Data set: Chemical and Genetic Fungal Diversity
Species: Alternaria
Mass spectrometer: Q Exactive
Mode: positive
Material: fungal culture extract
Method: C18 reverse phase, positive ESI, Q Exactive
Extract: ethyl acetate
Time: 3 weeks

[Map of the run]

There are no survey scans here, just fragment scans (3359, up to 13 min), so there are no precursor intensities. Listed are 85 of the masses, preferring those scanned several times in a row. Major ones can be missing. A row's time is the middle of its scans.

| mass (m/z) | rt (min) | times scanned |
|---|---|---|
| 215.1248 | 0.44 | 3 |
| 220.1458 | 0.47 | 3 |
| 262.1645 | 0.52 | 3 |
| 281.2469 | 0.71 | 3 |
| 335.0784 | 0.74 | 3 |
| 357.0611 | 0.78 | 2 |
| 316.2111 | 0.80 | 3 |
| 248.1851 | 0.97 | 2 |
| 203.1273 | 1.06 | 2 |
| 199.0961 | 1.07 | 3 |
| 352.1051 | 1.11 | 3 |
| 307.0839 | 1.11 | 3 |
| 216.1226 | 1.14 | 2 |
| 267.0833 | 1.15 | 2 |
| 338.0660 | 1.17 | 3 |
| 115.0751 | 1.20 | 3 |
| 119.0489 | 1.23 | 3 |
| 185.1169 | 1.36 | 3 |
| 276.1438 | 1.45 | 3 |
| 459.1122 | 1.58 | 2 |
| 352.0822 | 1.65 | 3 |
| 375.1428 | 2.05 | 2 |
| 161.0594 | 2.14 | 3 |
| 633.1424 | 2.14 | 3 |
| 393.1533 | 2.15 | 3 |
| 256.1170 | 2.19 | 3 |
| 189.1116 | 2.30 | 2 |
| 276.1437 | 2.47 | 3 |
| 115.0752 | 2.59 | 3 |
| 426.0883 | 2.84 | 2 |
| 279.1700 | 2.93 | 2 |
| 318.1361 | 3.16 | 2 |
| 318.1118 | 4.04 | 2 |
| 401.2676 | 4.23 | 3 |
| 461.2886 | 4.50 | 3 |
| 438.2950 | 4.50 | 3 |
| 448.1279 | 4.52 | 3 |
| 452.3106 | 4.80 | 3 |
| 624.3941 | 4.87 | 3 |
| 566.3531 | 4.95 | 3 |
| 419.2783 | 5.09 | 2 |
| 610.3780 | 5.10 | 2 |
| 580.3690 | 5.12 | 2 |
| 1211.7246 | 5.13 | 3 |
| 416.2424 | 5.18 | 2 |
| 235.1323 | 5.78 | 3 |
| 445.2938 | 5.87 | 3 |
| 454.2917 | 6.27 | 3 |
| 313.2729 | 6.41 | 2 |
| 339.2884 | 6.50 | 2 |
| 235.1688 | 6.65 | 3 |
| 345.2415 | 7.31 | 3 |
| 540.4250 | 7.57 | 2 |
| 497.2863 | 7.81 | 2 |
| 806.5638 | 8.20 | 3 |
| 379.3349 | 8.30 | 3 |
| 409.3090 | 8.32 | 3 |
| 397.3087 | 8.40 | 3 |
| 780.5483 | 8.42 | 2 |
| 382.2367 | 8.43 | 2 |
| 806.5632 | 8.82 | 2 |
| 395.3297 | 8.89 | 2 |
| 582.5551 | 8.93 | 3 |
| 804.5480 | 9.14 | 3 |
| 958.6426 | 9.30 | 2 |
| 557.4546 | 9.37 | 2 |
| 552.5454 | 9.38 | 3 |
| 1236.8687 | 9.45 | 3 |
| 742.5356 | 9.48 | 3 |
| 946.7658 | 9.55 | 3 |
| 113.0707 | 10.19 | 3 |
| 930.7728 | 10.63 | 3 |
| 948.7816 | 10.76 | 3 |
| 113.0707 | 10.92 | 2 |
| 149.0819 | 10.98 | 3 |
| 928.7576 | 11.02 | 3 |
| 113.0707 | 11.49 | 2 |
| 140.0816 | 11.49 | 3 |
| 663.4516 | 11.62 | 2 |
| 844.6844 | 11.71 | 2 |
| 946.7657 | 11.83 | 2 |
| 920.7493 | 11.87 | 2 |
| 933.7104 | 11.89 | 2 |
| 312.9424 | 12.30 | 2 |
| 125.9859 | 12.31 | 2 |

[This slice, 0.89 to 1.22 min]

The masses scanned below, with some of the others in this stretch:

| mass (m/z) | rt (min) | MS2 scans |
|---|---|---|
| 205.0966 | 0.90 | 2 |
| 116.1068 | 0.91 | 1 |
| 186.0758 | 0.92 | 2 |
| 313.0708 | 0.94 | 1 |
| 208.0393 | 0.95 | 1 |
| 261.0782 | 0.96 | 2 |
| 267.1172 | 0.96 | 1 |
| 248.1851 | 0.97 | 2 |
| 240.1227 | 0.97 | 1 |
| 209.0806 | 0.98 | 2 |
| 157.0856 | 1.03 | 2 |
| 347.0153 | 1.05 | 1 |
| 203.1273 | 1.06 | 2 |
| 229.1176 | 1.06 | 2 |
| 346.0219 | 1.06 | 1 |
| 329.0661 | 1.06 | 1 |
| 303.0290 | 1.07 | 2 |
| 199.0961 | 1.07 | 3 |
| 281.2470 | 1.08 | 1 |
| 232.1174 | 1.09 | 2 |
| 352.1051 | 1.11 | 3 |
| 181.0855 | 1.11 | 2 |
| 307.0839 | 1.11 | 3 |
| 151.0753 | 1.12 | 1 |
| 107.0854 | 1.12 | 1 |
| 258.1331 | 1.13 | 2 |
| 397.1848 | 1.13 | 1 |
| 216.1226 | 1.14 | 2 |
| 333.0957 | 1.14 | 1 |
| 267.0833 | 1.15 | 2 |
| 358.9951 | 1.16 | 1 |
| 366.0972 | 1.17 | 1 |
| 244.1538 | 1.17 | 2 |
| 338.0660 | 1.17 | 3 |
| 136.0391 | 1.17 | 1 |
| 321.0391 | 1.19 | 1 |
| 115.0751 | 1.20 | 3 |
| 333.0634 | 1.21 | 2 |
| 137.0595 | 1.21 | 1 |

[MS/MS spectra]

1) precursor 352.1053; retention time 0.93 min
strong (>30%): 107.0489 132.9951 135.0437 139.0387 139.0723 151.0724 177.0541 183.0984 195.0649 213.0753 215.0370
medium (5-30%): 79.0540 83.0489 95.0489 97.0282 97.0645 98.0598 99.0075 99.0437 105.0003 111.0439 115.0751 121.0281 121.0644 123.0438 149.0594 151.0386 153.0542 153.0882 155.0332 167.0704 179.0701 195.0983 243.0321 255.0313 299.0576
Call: Likely calcium adduct ion: CaC15H22NO6+.

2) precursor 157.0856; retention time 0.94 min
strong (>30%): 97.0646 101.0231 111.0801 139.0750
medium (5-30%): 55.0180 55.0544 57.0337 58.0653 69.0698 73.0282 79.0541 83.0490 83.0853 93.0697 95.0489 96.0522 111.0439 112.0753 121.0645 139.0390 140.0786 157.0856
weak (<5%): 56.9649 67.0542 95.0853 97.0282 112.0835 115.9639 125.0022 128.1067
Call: Ion C8H13O3+, likely [M+H]+ of C8H12O3; structure open.
Annotated peaks:
55.0180 = C3H3O+
55.0544 = C4H7+
57.0337 = C3H5O+
67.0542 = C5H7+ loss of C3H6O3
69.0698 = C5H9+ loss of C3H4O3
73.0282 = C3H5O2+ loss of C5H8O
79.0541 = C6H7+ loss of C2H6O3
83.0490 = C5H7O+ loss of C3H6O2
83.0853 = C6H11+ loss of C2H2O3
93.0697 = C7H9+ loss of CH2O2 + H2O
95.0489 = C6H7O+ loss of C2H6O2
97.0282 = C5H5O2+ loss of C3H8O
97.0646 = C6H9O+ loss of C2H4O2
101.0231 = C4H5O3+ loss of C4H8
111.0439 = C6H7O2+ loss of C2H6O
111.0801 = C7H11O+ loss of CH2O2
121.0645 = C8H9O+ loss of 2 H2O
139.0750 = C8H11O2+ loss of H2O
157.0856 = C8H13O3+ (precursor)

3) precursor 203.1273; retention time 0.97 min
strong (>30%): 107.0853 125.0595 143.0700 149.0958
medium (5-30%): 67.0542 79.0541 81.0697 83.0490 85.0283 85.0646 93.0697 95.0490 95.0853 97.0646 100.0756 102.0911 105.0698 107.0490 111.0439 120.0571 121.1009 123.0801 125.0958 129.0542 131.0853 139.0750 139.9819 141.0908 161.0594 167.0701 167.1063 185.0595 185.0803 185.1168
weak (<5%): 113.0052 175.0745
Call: Composition C10H19O4+; not identified further.
Annotated peaks:
67.0542 = C5H7+
79.0541 = C6H7+
81.0697 = C6H9+
83.0490 = C5H7O+
85.0283 = C4H5O2+
85.0646 = C5H9O+
93.0697 = C7H9+
95.0490 = C6H7O+
95.0853 = C7H11+
97.0646 = C6H9O+
105.0698 = C8H9+
107.0490 = C7H7O+
107.0853 = C8H11+
111.0439 = C6H7O2+
121.1009 = C9H13+
123.0801 = C8H11O+
125.0595 = C7H9O2+
125.0958 = C8H13O+ loss of C2H6O3
129.0542 = C6H9O3+ loss of C4H10O
131.0853 = C10H11+
139.0750 = C8H11O2+
141.0908 = C8H13O2+ loss of C2H6O2
143.0700 = C7H11O3+ loss of C3H8O
149.0958 = C10H13O+ loss of 3 H2O
167.1063 = C10H15O2+ loss of 2 H2O
185.1168 = C10H17O3+ loss of H2O

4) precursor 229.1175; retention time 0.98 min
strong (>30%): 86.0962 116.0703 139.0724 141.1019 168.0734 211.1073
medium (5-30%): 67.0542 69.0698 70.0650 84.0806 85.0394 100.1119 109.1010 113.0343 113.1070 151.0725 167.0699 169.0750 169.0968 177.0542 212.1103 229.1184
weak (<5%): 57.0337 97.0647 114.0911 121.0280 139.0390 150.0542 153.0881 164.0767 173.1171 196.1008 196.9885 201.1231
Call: Ion C10H17N2O4+, likely [M+H]+ of C10H16N2O4; structure open.
Annotated peaks:
67.0542 = C5H7+
69.0698 = C5H9+
70.0650 = C4H8N+
84.0806 = C5H10N+
85.0394 = C3H5N2O+
86.0962 = C5H12N+
97.0647 = C6H9O+
100.1119 = C6H14N+
109.1010 = C8H13+
113.0343 = C4H5N2O2+
113.1070 = C6H13N2+
116.0703 = C5H10NO2+
141.1019 = C7H13N2O+ loss of C3H4O3
167.0699 = C9H11O3+ loss of CH6N2O
169.0968 = C8H13N2O2+ loss of C2H4O2
211.1073 = C10H15N2O3+ loss of H2O
229.1184 = C10H17N2O4+ (precursor)
Structure candidates for C10H16N2O4 [M+H]+, most likely first:
0.23 CC(C)CC1NC(=O)C(CC(=O)O)NC1=O
0.77 none of these

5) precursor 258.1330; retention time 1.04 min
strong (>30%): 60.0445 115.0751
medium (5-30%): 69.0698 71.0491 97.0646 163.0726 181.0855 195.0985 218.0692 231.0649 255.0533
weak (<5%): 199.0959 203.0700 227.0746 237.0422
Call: Tentative composition C12H20NO5+.
Annotated peaks:
60.0445 = C2H6NO+
69.0698 = C5H9+
71.0491 = C4H7O+
97.0646 = C6H9O+
115.0751 = C6H11O2+
181.0855 = C10H13O3+ loss of C2H7NO2
199.0959 = C10H15O4+ loss of C2H5NO

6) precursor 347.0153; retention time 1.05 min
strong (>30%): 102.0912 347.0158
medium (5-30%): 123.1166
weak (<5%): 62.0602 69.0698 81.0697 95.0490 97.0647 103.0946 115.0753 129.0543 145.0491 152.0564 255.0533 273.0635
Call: Fragments with one fitting formula: 123.1166 C9H15+, 115.0753 C6H11O2+, 102.0912 C5H12NO+, 97.0647 C6H9O+, 95.0490 C6H7O+, 81.0697 C6H9+, 62.0602 C2H8NO+. Formula: undetermined. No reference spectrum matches.

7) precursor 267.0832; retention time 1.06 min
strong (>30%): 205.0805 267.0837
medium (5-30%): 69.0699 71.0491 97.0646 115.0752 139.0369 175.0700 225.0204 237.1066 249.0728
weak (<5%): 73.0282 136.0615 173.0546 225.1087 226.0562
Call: Ion C11H16NaO6+, likely [M+Na]+ of C11H16O6; structure open. Much of the strong signal is not assigned to this ion.

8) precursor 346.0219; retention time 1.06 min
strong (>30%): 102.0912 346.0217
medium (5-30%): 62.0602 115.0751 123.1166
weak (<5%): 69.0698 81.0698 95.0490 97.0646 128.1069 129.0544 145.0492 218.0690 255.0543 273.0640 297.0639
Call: Fragments with one fitting formula: 145.0492 C6H9O4+, 123.1166 C9H15+, 115.0751 C6H11O2+, 102.0912 C5H12NO+, 97.0646 C6H9O+, 95.0490 C6H7O+, 81.0698 C6H9+, 69.0698 C5H9+, 62.0602 C2H8NO+. Tentative formulas, best first: C12H12NO9S+ 0.34. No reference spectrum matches.

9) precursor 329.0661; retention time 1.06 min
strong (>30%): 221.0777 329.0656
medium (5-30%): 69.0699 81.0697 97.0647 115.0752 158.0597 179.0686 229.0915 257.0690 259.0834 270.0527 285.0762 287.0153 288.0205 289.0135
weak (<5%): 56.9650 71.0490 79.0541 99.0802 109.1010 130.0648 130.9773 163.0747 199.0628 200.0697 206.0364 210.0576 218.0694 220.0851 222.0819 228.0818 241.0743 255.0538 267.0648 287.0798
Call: Fragments with one fitting formula: 115.0752 C6H11O2+, 109.1010 C8H13+, 99.0802 C6H11O+, 97.0647 C6H9O+, 81.0697 C6H9+, 79.0541 C6H7+, 71.0490 C4H7O+, 69.0699 C5H9+. Formula: undetermined. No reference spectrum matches.

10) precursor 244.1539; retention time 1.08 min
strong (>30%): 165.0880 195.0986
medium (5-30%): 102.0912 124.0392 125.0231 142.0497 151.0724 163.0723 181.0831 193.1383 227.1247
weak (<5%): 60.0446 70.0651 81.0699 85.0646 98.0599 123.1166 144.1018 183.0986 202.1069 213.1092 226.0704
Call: Composition C12H22NO4+; not identified further. This scan alone may not settle the call. Much of the strong signal is not assigned to this ion.

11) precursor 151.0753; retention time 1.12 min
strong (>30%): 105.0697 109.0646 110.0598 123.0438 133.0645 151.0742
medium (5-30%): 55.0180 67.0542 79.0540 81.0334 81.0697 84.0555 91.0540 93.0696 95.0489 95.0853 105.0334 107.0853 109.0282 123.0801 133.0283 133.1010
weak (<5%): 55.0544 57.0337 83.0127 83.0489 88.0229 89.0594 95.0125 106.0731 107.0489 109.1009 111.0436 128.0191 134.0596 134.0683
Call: Composition C9H11O2+; not identified further.
Annotated peaks:
55.0180 = C3H3O+ loss of C6H8O
57.0337 = C3H5O+ loss of C6H6O
67.0542 = C5H7+ loss of C4H4O2
79.0540 = C6H7+ loss of C3H4O2
81.0334 = C5H5O+ loss of C4H6O
81.0697 = C6H9+ loss of C3H2O2
83.0489 = C5H7O+ loss of C4H4O
91.0540 = C7H7+ loss of C2H4O2
93.0696 = C7H9+ loss of C2H2O2
95.0489 = C6H7O+ loss of C3H4O
95.0853 = C7H11+ loss of C2O2
105.0334 = C7H5O+ loss of C2H6O
105.0697 = C8H9+ loss of CH2O2
107.0489 = C7H7O+ loss of C2H4O
107.0853 = C8H11+ loss of CO2
109.0282 = C6H5O2+ loss of C3H6
109.0646 = C7H9O+ loss of C2H2O
123.0438 = C7H7O2+ loss of C2H4
123.0801 = C8H11O+ loss of CO
133.0645 = C9H9O+ loss of H2O
151.0742 = C9H11O2+ (precursor)

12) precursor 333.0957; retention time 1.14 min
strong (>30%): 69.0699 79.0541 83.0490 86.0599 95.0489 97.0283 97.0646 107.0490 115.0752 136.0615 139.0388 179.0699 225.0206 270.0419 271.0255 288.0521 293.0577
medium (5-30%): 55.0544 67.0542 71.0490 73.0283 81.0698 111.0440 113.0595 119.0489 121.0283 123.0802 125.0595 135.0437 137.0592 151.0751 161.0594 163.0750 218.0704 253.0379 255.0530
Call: Fragments with one fitting formula: 139.0388 C7H7O3+, 136.0615 C5H6N5+, 125.0595 C7H9O2+, 123.0802 C8H11O+, 115.0752 C6H11O2+, 113.0595 C6H9O2+, 111.0440 C6H7O2+, 107.0490 C7H7O+, 97.0646 C6H9O+, 97.0283 C5H5O2+, 95.0489 C6H7O+, 86.0599 C4H8NO+, 83.0490 C5H7O+, 81.0698 C6H9+, 79.0541 C6H7+, 73.0283 C3H5O2+, 71.0490 C4H7O+, 69.0699 C5H9+, 67.0542 C5H7+, 55.0544 C4H7+. Commonly read as 136.0615 (protonated adenine), though other structures fit. Formula: undetermined. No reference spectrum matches.

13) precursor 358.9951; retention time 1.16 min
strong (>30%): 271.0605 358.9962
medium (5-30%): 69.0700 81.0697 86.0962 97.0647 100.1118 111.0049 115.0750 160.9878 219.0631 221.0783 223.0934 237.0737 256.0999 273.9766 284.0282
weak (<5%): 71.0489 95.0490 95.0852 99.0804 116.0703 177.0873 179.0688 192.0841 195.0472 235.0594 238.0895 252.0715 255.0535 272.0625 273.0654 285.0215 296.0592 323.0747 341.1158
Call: Ion C12H14Cl2KN2O4+, likely [M+K]+ of C12H14Cl2N2O4; structure open. Another ion of the same compound would help confirm this.
Annotated peaks:
69.0700 = C5H9+
71.0489 = C4H7O+
81.0697 = C6H9+
86.0962 = C5H12N+
95.0490 = C6H7O+
95.0852 = C7H11+
97.0647 = C6H9O+
99.0804 = C6H11O+
100.1118 = C6H14N+
115.0750 = C6H11O2+
177.0873 = C6H13N2O4+
271.0605 = C12H14ClNO4+•
358.9962 = C12H14Cl2KN2O4+ (precursor)

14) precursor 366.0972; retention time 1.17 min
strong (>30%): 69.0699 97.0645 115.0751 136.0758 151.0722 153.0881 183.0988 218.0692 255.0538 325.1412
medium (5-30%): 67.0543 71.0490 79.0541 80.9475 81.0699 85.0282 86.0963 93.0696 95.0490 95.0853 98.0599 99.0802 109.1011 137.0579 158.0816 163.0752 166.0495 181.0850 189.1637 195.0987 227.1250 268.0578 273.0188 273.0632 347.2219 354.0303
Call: Tentative composition C14H22Cl2N3O4+.
Annotated peaks:
67.0543 = C5H7+
69.0699 = C5H9+
71.0490 = C4H7O+
79.0541 = C6H7+
81.0699 = C6H9+
85.0282 = C4H5O2+
86.0963 = C5H12N+
93.0696 = C7H9+
95.0490 = C6H7O+
95.0853 = C7H11+
97.0645 = C6H9O+
98.0599 = C5H8NO+
99.0802 = C6H11O+
109.1011 = C8H13+
115.0751 = C6H11O2+
136.0758 = C8H10NO+
158.0816 = C7H12NO3+
163.0752 = C10H11O2+
166.0495 = C8H8NO3+
181.0850 = C10H13O3+
218.0692 = C8H13ClN3O2+
255.0538 = C10H17Cl2O3+
273.0188 = C11H11Cl2N2O2+
273.0632 = C11H14ClN2O4+ loss of C3H8ClN
Structure candidates for C14H21Cl2N3O4 [M+H]+, most likely first:
0.31 O=C(O)CCCCCn1cc(N(CCCl)CCCl)c(=O)[nH]c1=O
0.69 none of these

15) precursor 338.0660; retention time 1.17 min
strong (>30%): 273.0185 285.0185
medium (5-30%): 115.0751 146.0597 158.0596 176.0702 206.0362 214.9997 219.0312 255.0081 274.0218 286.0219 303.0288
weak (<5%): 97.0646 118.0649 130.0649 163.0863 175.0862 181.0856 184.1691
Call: Comes out with scan 13, and the two masses fit one molecule, C12H14Cl2N2O4, as [M+K]+ there and [M+NH4]+ here. That would make the ion C12H18Cl2N3O4+.
Annotated peaks:
97.0646 = C6H9O+
115.0751 = C6H11O2+
130.0649 = C9H8N+
146.0597 = C9H8NO+
158.0596 = C10H8NO+
163.0863 = C9H11N2O+
175.0862 = C10H11N2O+
176.0702 = C10H10NO2+
181.0856 = C10H13O3+
206.0362 = C11H9ClNO+
219.0312 = C11H8ClN2O+
255.0081 = C11H9Cl2N2O+
273.0185 = C11H11Cl2N2O2+
285.0185 = C12H11Cl2N2O2+ loss of 2 H2O + NH3
303.0288 = C12H13Cl2N2O3+ loss of H2O + NH3
Structure candidates for C12H14Cl2N2O4 [M+NH4]+, most likely first:
0.18 NC(=O)c1ccc(C(O)C(CO)NC(=O)C(Cl)Cl)cc1
0.12 O=CNc1ccc(C(O)C(CO)NC(=O)C(Cl)Cl)cc1 (in silico)
0.70 none of these

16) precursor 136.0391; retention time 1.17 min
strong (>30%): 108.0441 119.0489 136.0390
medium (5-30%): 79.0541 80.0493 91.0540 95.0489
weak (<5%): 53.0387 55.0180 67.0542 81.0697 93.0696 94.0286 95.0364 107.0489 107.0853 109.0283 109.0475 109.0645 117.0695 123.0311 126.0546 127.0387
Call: Composition C7H6NO2+; not identified further.

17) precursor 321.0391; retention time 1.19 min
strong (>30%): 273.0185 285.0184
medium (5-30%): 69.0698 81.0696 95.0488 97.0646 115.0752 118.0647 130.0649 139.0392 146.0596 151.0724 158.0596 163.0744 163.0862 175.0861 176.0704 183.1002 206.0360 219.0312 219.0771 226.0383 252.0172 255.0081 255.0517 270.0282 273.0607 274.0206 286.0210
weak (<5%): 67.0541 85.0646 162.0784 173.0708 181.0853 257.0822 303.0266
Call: Comes out with scan 13, and together they fit one molecule, C12H14Cl2N2O4, as [M+K]+ there and [M+H]+ here. [M+H]+ of C12H14Cl2N2O4; a weak lead is NC(=O)c1ccc(C(O)C(CO)NC(=O)C(Cl)Cl)cc1 or something close to it.
Annotated peaks:
67.0541 = C5H7+
69.0698 = C5H9+
81.0696 = C6H9+
85.0646 = C5H9O+
95.0488 = C6H7O+
97.0646 = C6H9O+
115.0752 = C6H11O2+
118.0647 = C8H8N+
130.0649 = C9H8N+
139.0392 = C7H7O3+
146.0596 = C9H8NO+
158.0596 = C10H8NO+
163.0744 = C10H11O2+
163.0862 = C9H11N2O+
173.0708 = C10H9N2O+
175.0861 = C10H11N2O+
176.0704 = C10H10NO2+
181.0853 = C10H13O3+
206.0360 = C11H9ClNO+
219.0312 = C11H8ClN2O+
255.0081 = C11H9Cl2N2O+
255.0517 = C11H12ClN2O3+ loss of CH3ClO
273.0185 = C11H11Cl2N2O2+ loss of CH4O2
285.0184 = C12H11Cl2N2O2+ loss of 2 H2O
Structure candidates for C12H14Cl2N2O4 [M+H]+, most likely first:
0.36 NC(=O)c1ccc(C(O)C(CO)NC(=O)C(Cl)Cl)cc1
0.03 O=CNc1ccc(C(O)C(CO)NC(=O)C(Cl)Cl)cc1 (in silico)
0.61 none of these

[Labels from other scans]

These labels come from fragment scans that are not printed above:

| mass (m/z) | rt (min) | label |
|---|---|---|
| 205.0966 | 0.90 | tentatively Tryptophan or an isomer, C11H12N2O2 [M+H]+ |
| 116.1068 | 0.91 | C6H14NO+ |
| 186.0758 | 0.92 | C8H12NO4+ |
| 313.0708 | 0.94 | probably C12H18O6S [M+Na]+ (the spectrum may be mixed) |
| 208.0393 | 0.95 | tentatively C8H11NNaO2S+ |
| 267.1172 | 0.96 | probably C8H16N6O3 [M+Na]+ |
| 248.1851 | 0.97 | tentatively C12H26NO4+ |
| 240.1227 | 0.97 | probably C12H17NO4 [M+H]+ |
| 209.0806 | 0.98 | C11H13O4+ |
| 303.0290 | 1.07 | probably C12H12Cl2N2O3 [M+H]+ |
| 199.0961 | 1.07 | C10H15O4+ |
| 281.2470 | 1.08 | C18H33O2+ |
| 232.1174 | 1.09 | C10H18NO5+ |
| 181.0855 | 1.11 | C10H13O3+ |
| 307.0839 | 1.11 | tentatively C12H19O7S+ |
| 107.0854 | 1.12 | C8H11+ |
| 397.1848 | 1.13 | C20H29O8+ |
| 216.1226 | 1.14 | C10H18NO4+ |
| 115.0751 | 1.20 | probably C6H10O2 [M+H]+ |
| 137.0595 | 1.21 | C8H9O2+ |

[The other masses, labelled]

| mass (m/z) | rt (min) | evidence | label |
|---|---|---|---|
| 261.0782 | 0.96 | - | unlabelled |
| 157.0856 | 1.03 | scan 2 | probably C8H12O3 [M+H]+ |
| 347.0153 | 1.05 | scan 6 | unlabelled |
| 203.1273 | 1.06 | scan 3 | C10H19O4+ |
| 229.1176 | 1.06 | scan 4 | probably C10H16N2O4 [M+H]+ |
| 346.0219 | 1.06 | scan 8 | unlabelled |
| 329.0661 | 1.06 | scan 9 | unlabelled |
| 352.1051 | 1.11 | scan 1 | probably a calcium adduct ion |
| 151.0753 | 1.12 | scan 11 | C9H11O2+ |
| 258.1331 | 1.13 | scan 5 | tentatively C12H20NO5+ |
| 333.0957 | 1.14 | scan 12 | unlabelled |
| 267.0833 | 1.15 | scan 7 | probably C11H16O6 [M+Na]+ (the spectrum may be mixed) |
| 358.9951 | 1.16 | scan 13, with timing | probably [M+K]+ of the molecule that gives 321.0391 (tentatively NC(=O)c1ccc(C(O)C(CO)NC(=O)C(Cl)Cl)cc1 or an isomer) |
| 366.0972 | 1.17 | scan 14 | tentatively C14H22Cl2N3O4+ |
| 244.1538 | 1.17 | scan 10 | probably C12H22NO4+ (the spectrum may be mixed) |
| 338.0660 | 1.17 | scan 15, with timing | probably [M+NH4]+ of the molecule that gives 321.0391 (tentatively NC(=O)c1ccc(C(O)C(CO)NC(=O)C(Cl)Cl)cc1 or an isomer) |
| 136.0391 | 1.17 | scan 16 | probably C7H6NO2+ |
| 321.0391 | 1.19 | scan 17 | tentatively NC(=O)c1ccc(C(O)C(CO)NC(=O)C(Cl)Cl)cc1 or an isomer, C12H14Cl2N2O4 [M+H]+ |
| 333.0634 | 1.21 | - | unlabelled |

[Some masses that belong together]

- At 1.19 min, 3 masses probably come from one molecule, tentatively NC(=O)c1ccc(C(O)C(CO)NC(=O)C(Cl)Cl)cc1 or an isomer (C12H14Cl2N2O4): 321.0391 [M+H]+, 338.0660 [M+NH4]+ and 358.9951 [M+K]+.